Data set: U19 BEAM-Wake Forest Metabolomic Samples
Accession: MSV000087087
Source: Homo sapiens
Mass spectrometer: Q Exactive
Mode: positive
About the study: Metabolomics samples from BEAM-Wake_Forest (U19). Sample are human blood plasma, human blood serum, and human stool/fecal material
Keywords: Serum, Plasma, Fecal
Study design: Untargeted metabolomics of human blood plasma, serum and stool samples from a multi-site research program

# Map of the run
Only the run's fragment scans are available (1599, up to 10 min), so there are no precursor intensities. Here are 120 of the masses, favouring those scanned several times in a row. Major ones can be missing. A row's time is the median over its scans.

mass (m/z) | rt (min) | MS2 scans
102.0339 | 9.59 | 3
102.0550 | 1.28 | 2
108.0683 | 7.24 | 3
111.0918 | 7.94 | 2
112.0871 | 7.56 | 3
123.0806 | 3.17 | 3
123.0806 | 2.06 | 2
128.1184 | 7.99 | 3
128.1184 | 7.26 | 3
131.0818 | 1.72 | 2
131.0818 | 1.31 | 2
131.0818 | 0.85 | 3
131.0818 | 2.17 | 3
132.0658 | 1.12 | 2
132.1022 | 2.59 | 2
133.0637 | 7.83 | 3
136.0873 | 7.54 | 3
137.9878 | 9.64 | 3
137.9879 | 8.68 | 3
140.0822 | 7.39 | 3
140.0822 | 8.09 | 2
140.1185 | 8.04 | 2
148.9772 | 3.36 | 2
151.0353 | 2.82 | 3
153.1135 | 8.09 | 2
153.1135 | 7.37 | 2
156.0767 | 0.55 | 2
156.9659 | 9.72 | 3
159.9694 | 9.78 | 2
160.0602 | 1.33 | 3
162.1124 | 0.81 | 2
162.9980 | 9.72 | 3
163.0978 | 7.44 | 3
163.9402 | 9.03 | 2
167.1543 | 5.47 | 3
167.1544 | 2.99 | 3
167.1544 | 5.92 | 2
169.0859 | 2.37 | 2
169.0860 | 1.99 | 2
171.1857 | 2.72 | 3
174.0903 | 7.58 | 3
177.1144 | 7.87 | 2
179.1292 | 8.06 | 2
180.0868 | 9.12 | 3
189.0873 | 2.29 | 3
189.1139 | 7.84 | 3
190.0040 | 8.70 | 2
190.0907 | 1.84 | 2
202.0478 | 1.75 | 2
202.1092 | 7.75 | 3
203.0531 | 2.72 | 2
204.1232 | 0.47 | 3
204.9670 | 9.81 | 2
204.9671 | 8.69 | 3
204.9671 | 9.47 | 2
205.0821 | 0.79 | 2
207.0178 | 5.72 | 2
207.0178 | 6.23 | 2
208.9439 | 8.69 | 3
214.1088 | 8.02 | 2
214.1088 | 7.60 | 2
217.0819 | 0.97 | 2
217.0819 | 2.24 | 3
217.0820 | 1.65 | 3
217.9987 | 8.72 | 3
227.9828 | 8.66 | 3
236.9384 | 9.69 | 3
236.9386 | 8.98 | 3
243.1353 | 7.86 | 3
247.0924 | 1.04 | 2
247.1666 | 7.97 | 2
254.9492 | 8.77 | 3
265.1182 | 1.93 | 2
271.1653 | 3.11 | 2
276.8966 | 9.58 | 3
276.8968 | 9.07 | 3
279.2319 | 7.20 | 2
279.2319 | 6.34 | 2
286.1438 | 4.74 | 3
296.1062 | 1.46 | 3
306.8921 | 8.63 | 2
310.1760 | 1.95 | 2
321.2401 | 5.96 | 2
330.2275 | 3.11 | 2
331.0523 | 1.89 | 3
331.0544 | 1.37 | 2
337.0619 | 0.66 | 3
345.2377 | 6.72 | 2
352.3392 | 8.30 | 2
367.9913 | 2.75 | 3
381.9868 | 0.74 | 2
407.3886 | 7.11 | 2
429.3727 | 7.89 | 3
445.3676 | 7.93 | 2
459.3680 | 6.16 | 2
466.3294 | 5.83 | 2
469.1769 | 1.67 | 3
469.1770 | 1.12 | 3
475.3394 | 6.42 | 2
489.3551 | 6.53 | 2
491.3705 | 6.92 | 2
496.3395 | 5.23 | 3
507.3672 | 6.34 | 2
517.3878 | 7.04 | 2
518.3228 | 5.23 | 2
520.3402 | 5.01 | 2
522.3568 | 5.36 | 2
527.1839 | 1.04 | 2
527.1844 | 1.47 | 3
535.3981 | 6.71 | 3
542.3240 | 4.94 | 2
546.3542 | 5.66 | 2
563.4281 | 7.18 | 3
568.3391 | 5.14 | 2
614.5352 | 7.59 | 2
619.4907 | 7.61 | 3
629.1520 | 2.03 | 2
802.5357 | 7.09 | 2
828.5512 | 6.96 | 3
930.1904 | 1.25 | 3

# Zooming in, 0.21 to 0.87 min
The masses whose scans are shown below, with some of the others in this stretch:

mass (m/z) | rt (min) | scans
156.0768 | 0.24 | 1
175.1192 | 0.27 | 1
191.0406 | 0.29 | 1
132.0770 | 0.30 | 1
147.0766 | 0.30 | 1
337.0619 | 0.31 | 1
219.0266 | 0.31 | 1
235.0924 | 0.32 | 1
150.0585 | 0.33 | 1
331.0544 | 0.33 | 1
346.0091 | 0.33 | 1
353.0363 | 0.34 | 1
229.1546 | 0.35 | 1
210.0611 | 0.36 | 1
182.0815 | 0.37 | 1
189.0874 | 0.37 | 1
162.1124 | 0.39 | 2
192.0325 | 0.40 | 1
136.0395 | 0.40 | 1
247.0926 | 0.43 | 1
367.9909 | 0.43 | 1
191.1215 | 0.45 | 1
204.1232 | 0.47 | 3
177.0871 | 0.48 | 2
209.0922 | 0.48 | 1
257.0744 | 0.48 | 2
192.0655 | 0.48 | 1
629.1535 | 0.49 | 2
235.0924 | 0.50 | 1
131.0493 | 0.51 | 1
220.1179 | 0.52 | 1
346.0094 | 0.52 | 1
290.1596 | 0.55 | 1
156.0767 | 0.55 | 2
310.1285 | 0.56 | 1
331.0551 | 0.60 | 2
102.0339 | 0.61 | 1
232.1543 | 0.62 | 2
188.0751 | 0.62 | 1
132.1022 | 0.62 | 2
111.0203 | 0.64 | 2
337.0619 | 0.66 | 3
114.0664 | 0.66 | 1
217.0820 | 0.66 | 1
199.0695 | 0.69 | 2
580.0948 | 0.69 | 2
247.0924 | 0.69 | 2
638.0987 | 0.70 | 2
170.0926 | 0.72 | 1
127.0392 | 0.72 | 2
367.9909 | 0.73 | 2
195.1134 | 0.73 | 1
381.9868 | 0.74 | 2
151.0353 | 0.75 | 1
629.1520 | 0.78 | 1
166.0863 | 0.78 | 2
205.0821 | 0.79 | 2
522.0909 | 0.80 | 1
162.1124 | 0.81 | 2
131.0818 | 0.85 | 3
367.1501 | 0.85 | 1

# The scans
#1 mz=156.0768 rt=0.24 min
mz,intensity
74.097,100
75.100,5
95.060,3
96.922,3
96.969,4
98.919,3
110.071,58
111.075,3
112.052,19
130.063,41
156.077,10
The ion is C6H10N3O2+.

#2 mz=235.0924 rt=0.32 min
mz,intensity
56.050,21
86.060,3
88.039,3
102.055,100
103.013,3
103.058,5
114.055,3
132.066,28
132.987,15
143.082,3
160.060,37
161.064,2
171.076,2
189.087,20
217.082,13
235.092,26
Likely Ethylenediaminetriacetic acid, O=C(O)CNCCN(CC(=O)O)CC(=O)O (C8H14N2O6, [M+H]+). Likely class: Carboxylic acids and derivatives.
Ranked candidates for C8H14N2O6 [M+H]+: Ethylenediaminetriacetic acid, O=C(O)CNCCN(CC(=O)O)CC(=O)O (0.71); none of these (0.29)
Annotated peaks: 56.050 C3H6N+; 102.055 C4H8NO2+ (*CCNCC(=O)O); 132.066 C5H10NO3+; 132.987 C2HN2O5+; 160.060 C6H10NO4+ (*CCN(CC(=O)O)CC(=O)O); 189.087 C7H13N2O4+ (CH2O2 lost); 217.082 C8H13N2O5+ (H2O lost); 235.092 precursor

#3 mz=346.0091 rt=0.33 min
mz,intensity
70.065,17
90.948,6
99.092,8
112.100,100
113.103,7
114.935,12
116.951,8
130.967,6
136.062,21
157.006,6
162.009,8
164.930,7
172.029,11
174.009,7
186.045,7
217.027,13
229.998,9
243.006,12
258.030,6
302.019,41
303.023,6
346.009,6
Neutral losses: CO2 to 302.019. Small ions: 136.062 C5H6N5+, 99.092 C5H11N2+, 70.065 C4H8N+.

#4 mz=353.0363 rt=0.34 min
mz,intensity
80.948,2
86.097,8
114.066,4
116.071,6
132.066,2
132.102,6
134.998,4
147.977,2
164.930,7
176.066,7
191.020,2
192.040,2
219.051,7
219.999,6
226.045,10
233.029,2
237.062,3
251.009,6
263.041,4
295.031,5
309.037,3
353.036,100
Small ions: 132.102 C6H14NO2+, 132.066 C5H10NO3+, 116.071 C5H10NO2+, 114.066 C4H8N3O+, 86.097 C5H12N+.

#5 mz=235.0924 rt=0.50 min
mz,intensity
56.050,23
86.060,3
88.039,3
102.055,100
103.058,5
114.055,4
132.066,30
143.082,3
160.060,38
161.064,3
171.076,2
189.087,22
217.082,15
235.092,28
Likely Ethylenediaminetriacetic acid, O=C(O)CNCCN(CC(=O)O)CC(=O)O (C8H14N2O6, [M+H]+). Likely class: Carboxylic acids and derivatives.
Ranked candidates for C8H14N2O6 [M+H]+: Ethylenediaminetriacetic acid, O=C(O)CNCCN(CC(=O)O)CC(=O)O (0.71); none of these (0.29)
Annotated peaks: 56.050 C3H6N+; 102.055 C4H8NO2+ (*CCNCC(=O)O); 132.066 C5H10NO3+; 160.060 C6H10NO4+ (*CCN(CC(=O)O)CC(=O)O); 189.087 C7H13N2O4+ (CH2O2 lost); 217.082 C8H13N2O5+ (H2O lost); 235.092 precursor

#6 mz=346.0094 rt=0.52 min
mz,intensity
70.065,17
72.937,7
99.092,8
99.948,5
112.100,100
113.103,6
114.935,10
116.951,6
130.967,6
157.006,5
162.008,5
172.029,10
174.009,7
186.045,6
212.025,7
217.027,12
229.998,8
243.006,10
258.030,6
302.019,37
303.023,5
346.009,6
Neutral losses: CO2 to 302.019. Small ions: 99.092 C5H11N2+, 70.065 C4H8N+.

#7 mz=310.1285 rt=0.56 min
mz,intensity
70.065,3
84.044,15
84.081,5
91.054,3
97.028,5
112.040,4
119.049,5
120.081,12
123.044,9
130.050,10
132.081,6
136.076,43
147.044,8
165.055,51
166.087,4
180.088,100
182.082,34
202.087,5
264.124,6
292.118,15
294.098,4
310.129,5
Likely formula C15H19NO6 ([M+H]+, ion C15H20NO6+).
Ranked candidates for C15H19NO6 [M+H]+: O=C(O)CCCCC(=O)NC(Cc1ccc(O)cc1)C(=O)O (in silico) (0.06); CC(CC(=O)O)CC(=O)NC(Cc1ccc(O)cc1)C(=O)O (in silico) (0.04); none of these (0.90)
Annotated peaks: 84.044 C4H6NO+; 84.081 C5H10N+; 97.028 C5H5O2+; 112.040 C5H6NO2+; 119.049 C8H7O+; 120.081 C8H10N+; 123.044 C7H7O2+; 130.050 C5H8NO3+; 132.081 C9H10N+; 136.076 C8H10NO+; 147.044 C9H7O2+; 165.055 C9H9O3+; 166.087 C9H12NO2+; 182.082 C9H12NO3+; 202.087 C12H12NO2+; 264.124 C14H18NO4+ (CH2O2 lost); 292.118 C15H18NO5+ (H2O lost); 294.098 C14H16NO6+ (CH4 lost); 310.129 precursor

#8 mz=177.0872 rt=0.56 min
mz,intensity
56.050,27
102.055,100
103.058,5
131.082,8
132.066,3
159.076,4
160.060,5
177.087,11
Likely Ethylenediaminediacetic acid, O=C(O)CNCCNCC(=O)O (C6H12N2O4, [M+H]+). Likely class: Carboxylic acids and derivatives.
Ranked candidates for C6H12N2O4 [M+H]+: Ethylenediaminediacetic acid, O=C(O)CNCCNCC(=O)O (0.72); 2-[2-aminoethyl(carboxymethyl)amino]acetic acid, NCCN(CC(=O)O)CC(=O)O (0.11); none of these (0.17)
Annotated peaks: 56.050 C3H6N+; 102.055 C4H8NO2+ (*CCNCC(=O)O); 131.082 C5H11N2O2+ (CH2O2 lost); 159.076 C6H11N2O3+ (H2O lost); 160.060 C6H10NO4+ (NH3 lost); 177.087 precursor

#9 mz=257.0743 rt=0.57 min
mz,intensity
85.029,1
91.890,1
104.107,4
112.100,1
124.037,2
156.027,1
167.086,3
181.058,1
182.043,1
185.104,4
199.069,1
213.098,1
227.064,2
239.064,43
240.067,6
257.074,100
[M+Na]+ of C8H14N2O6; best candidate, uncertain: Ethylenediaminetriacetic acid, O=C(O)CNCCN(CC(=O)O)CC(=O)O. Likely class: Carboxylic acids and derivatives.
Ranked candidates for C8H14N2O6 [M+Na]+: Ethylenediaminetriacetic acid, O=C(O)CNCCN(CC(=O)O)CC(=O)O (0.61); none of these (0.39)
Annotated peaks: 104.107 C5H14NO+; 227.064 C7H12N2NaO5+ (CH2O lost); 239.064 C8H12N2NaO5+ (H2O lost); 257.074 precursor

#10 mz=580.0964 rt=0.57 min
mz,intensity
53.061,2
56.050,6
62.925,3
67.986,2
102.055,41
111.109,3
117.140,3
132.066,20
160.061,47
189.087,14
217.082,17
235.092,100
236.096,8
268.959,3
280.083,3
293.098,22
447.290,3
Small ions: 160.061 C6H10NO4+, 132.066 C5H10NO3+, 102.055 C4H8NO2+, 56.050 C3H6N+.

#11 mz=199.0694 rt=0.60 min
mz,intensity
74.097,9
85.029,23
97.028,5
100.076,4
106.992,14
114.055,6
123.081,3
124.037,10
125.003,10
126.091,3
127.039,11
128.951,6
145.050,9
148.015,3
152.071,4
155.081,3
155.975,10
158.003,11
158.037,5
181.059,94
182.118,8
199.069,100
Best ion formula, uncertain: C6H12N2NaO4+. This ion alone may not settle the call.
Annotated peaks: 74.097 C4H12N+; 85.029 C4H5O2+; 97.028 C5H5O2+; 114.055 C5H8NO2+ (CH4NNaO2 lost); 124.037 C4H7NNaO2+ (C2H5NO2 lost); 127.039 C6H7O3+; 145.050 C6H9O4+ (H3N2Na lost); 181.059 C6H10N2NaO3+ (H2O lost); 199.069 precursor

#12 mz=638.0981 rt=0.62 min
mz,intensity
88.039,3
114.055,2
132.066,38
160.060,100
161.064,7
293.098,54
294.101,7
Small ions: 160.060 C6H10NO4+, 132.066 C5H10NO3+.

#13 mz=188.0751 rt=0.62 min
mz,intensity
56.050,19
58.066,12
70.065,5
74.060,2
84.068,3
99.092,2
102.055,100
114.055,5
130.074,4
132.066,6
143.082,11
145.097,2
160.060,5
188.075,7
Small ions: 102.055 C4H8NO2+, 58.066 C3H8N+, 56.050 C3H6N+.

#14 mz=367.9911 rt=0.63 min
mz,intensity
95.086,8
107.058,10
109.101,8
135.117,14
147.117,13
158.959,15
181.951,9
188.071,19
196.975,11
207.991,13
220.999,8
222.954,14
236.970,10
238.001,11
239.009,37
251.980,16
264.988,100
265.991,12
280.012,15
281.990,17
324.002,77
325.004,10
Best ion formula, uncertain: C14H12NO5P2S+. This scan alone may not settle the call.
Annotated peaks: 188.071 C11H10NO2+; 324.002 C13H12NO3P2S+ (CO2 lost)

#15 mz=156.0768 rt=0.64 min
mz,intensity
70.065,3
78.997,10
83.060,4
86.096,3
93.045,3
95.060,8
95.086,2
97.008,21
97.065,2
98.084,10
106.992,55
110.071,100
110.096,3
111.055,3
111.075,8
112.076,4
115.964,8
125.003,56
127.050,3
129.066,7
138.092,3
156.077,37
[M+H]+ of C6H9N3O2; best candidate, uncertain: histidine, NC(Cc1c[nH]cn1)C(=O)O.

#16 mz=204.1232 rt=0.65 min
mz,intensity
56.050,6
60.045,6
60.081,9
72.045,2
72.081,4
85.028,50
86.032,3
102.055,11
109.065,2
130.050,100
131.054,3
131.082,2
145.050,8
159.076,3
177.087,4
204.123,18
The ion is C9H18NO4+. This scan alone may not settle the call.
Ranked candidates for C9H18NO4 [M+H]+: Acetylcarnitine, CC(=O)OC(CC(=O)O)C[N+](C)(C)C (0.21); none of these (0.79)
Annotated peaks: 56.050 C3H6N+; 60.045 C2H6NO+; 60.081 C3H10N+; 72.081 C4H10N+; 85.028 C4H5O2+; 102.055 C4H8NO2+; 130.050 C5H8NO3+ (C4H10O lost); 145.050 C6H9O4+ (C3H9N lost); 204.123 precursor

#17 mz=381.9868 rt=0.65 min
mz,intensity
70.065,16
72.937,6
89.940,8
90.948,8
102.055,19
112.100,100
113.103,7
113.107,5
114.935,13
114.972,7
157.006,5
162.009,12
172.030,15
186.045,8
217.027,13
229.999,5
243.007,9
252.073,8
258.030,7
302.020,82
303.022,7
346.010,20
Likely iron adduct ion: FeC13H12NO9+.

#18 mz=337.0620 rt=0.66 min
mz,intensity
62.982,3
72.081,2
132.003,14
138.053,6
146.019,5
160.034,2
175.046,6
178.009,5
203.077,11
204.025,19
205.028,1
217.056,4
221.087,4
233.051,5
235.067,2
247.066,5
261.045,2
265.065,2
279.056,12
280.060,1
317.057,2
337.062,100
Neutral losses: HF to 317.057. Small ions: 72.081 C4H10N+.

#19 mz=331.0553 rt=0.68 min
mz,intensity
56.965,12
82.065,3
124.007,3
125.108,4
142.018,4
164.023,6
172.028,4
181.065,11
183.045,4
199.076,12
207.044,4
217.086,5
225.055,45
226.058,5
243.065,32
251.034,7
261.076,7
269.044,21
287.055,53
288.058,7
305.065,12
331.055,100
Small ions: 125.108 C7H13N2+, 82.065 C5H8N+.

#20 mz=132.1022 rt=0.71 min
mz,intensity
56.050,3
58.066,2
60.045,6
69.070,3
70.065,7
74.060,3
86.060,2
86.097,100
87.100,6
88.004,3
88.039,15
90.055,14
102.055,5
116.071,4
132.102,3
[M+H]+ of C6H13NO2; a weak lead is Leucine, CC(C)CC(N)C(=O)O or something close to it. Likely class: Carboxylic acids and derivatives.
Annotated peaks: 60.045 C2H6NO+ (C4H8O lost); 70.065 C4H8N+ (C2H6O2 lost); 86.097 C5H12N+ (CH2O2 lost); 88.039 C3H6NO2+ (C3H8 lost); 90.055 C3H8NO2+ (C3H6 lost); 102.055 C4H8NO2+ (C2H6 lost); 132.102 precursor

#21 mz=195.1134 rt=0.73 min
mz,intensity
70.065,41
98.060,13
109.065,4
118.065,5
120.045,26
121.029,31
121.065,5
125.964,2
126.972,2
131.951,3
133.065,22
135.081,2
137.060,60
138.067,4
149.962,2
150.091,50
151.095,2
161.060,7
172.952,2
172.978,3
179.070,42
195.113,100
Likely formula C10H14N2O2 ([M+H]+, ion C10H15N2O2+).
Ranked candidates for C10H14N2O2 [M+H]+: O=C1C2CCCN2C(=O)C2CCCN12 (0.48); C=CCC1NC(=O)C2CCCN2C1=O (0.05); none of these (0.47)
Annotated peaks: 70.065 C4H8N+; 98.060 C5H8NO+ (C5H7NO lost); 109.065 C7H9O+ (C3H6N2O lost); 118.065 C8H8N+ (C2H7NO2 lost); 120.045 C7H6NO+ (C3H9NO lost); 121.029 C7H5O2+ (C3H10N2 lost); 121.065 C8H9O+ (C2H6N2O lost); 133.065 C9H9O+ (CH6N2O lost); 137.060 C8H9O2+ (C2H6N2 lost); 150.091 C9H12NO+ (CH3NO lost); 195.113 precursor

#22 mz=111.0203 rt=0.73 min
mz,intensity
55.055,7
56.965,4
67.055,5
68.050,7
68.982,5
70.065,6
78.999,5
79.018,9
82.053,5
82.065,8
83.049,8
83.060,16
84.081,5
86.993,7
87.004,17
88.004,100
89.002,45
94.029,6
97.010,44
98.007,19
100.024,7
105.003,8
No confident match or formula.

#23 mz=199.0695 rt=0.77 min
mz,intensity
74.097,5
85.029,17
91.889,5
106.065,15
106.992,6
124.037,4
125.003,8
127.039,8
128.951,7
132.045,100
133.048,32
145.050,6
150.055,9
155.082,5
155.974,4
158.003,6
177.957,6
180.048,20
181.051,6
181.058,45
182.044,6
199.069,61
Best ion formula, uncertain: C6H12N2NaO4+. This ion alone may not settle the call.

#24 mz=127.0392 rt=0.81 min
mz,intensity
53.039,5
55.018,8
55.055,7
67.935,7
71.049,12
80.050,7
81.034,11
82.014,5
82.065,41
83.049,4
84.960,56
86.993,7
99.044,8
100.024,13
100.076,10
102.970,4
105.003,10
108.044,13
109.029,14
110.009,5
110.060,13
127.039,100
The ion is C6H7O3+. This scan alone may not settle the call.

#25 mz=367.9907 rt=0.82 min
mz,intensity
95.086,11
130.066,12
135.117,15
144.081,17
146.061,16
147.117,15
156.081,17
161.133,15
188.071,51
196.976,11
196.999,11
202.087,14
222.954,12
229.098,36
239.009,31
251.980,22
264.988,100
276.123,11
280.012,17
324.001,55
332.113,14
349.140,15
Best ion formula, uncertain: C14H12NO5P2S+.
Annotated peaks: 130.066 C9H8N+; 144.081 C10H10N+; 146.061 C9H8NO+; 156.081 C11H10N+; 188.071 C11H10NO2+; 196.976 C4H7O5P2+; 202.087 C12H12NO2+; 324.001 C13H12NO3P2S+ (CO2 lost)

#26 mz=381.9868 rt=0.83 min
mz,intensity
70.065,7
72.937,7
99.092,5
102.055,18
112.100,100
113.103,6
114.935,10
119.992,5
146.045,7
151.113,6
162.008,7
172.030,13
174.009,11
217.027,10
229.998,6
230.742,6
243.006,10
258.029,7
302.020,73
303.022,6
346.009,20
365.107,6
Likely iron adduct ion: FeC13H12NO9+.

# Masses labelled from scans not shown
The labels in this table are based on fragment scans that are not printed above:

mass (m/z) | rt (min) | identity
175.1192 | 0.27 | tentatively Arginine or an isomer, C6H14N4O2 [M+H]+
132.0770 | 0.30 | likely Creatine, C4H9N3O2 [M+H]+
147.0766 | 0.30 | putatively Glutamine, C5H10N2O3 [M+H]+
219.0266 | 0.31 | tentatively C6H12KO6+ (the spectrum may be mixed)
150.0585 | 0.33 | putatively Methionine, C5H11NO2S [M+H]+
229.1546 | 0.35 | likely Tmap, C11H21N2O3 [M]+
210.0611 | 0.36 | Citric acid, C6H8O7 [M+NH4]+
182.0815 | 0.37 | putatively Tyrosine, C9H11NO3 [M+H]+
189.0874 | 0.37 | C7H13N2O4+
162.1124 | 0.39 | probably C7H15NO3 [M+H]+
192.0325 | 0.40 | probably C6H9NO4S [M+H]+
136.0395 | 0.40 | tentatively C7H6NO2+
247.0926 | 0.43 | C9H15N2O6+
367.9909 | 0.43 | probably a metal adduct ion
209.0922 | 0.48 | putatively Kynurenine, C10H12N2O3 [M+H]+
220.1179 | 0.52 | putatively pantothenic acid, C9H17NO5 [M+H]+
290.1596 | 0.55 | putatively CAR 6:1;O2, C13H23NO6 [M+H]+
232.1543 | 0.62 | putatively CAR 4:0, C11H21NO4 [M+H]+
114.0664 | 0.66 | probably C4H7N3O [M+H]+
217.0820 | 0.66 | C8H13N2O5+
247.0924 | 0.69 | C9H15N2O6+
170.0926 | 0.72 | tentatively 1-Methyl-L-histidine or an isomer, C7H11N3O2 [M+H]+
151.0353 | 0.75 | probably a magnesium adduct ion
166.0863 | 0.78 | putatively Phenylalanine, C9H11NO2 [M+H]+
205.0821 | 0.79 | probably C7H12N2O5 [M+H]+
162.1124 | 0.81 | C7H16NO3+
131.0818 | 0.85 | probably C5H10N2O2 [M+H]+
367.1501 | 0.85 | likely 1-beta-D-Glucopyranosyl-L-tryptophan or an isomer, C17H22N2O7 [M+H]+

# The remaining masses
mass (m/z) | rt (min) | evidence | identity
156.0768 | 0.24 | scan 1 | probably C6H10N3O2+
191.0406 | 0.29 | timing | probably [M+2Na-H]+ of the molecule that gives 147.0766 (putatively Glutamine)
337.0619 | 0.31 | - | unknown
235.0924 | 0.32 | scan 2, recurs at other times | likely Ethylenediaminetriacetic acid, C8H14N2O6 [M+H]+ (perhaps background, or a peak's tail)
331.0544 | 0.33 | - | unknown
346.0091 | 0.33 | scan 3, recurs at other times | unknown (perhaps background, or a peak's tail)
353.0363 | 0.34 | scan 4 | unknown
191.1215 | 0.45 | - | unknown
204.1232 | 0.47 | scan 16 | probably C9H18NO4+
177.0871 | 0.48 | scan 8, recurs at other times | likely Ethylenediaminediacetic acid, C6H12N2O4 [M+H]+ (perhaps background, or a peak's tail)
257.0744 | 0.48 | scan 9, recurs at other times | tentatively Ethylenediaminetriacetic acid, C8H14N2O6 [M+Na]+ (perhaps background, or a peak's tail)
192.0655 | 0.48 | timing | probably [M+H-NH3]+ of the molecule that gives 209.0922 (putatively Kynurenine)
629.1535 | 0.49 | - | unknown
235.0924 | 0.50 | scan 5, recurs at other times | likely Ethylenediaminetriacetic acid, C8H14N2O6 [M+H]+ (perhaps background, or a peak's tail)
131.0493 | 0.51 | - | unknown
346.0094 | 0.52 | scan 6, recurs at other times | unknown (perhaps background, or a peak's tail)
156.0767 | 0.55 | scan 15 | tentatively histidine, C6H9N3O2 [M+H]+
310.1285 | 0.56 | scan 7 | probably C15H19NO6 [M+H]+
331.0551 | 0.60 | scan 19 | unknown
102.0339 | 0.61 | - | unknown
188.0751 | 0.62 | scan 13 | unknown
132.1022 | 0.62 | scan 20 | tentatively Leucine or an isomer, C6H13NO2 [M+H]+
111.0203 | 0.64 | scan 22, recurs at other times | unknown (perhaps background, or a peak's tail)
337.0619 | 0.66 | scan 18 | unknown
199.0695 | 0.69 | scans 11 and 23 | tentatively C6H12N2NaO4+
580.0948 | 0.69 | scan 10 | unknown
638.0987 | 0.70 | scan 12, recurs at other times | unknown (perhaps background, or a peak's tail)
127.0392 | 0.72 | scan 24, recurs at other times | probably C6H7O3+ (perhaps background, or a peak's tail)
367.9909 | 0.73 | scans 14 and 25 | tentatively C14H12NO5P2S+
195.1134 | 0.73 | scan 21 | probably C10H14N2O2 [M+H]+
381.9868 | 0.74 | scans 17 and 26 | probably an iron adduct ion
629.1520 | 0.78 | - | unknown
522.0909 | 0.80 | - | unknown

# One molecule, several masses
- At 0.30 min, 2 masses probably come from one molecule, putatively Glutamine (C5H10N2O3): 147.0766 [M+H]+ and 191.0406 [M+2Na-H]+.
- At 0.48 min, 2 masses probably come from one molecule, putatively Kynurenine (C10H12N2O3): 209.0922 [M+H]+ and 192.0655 [M+H-NH3]+.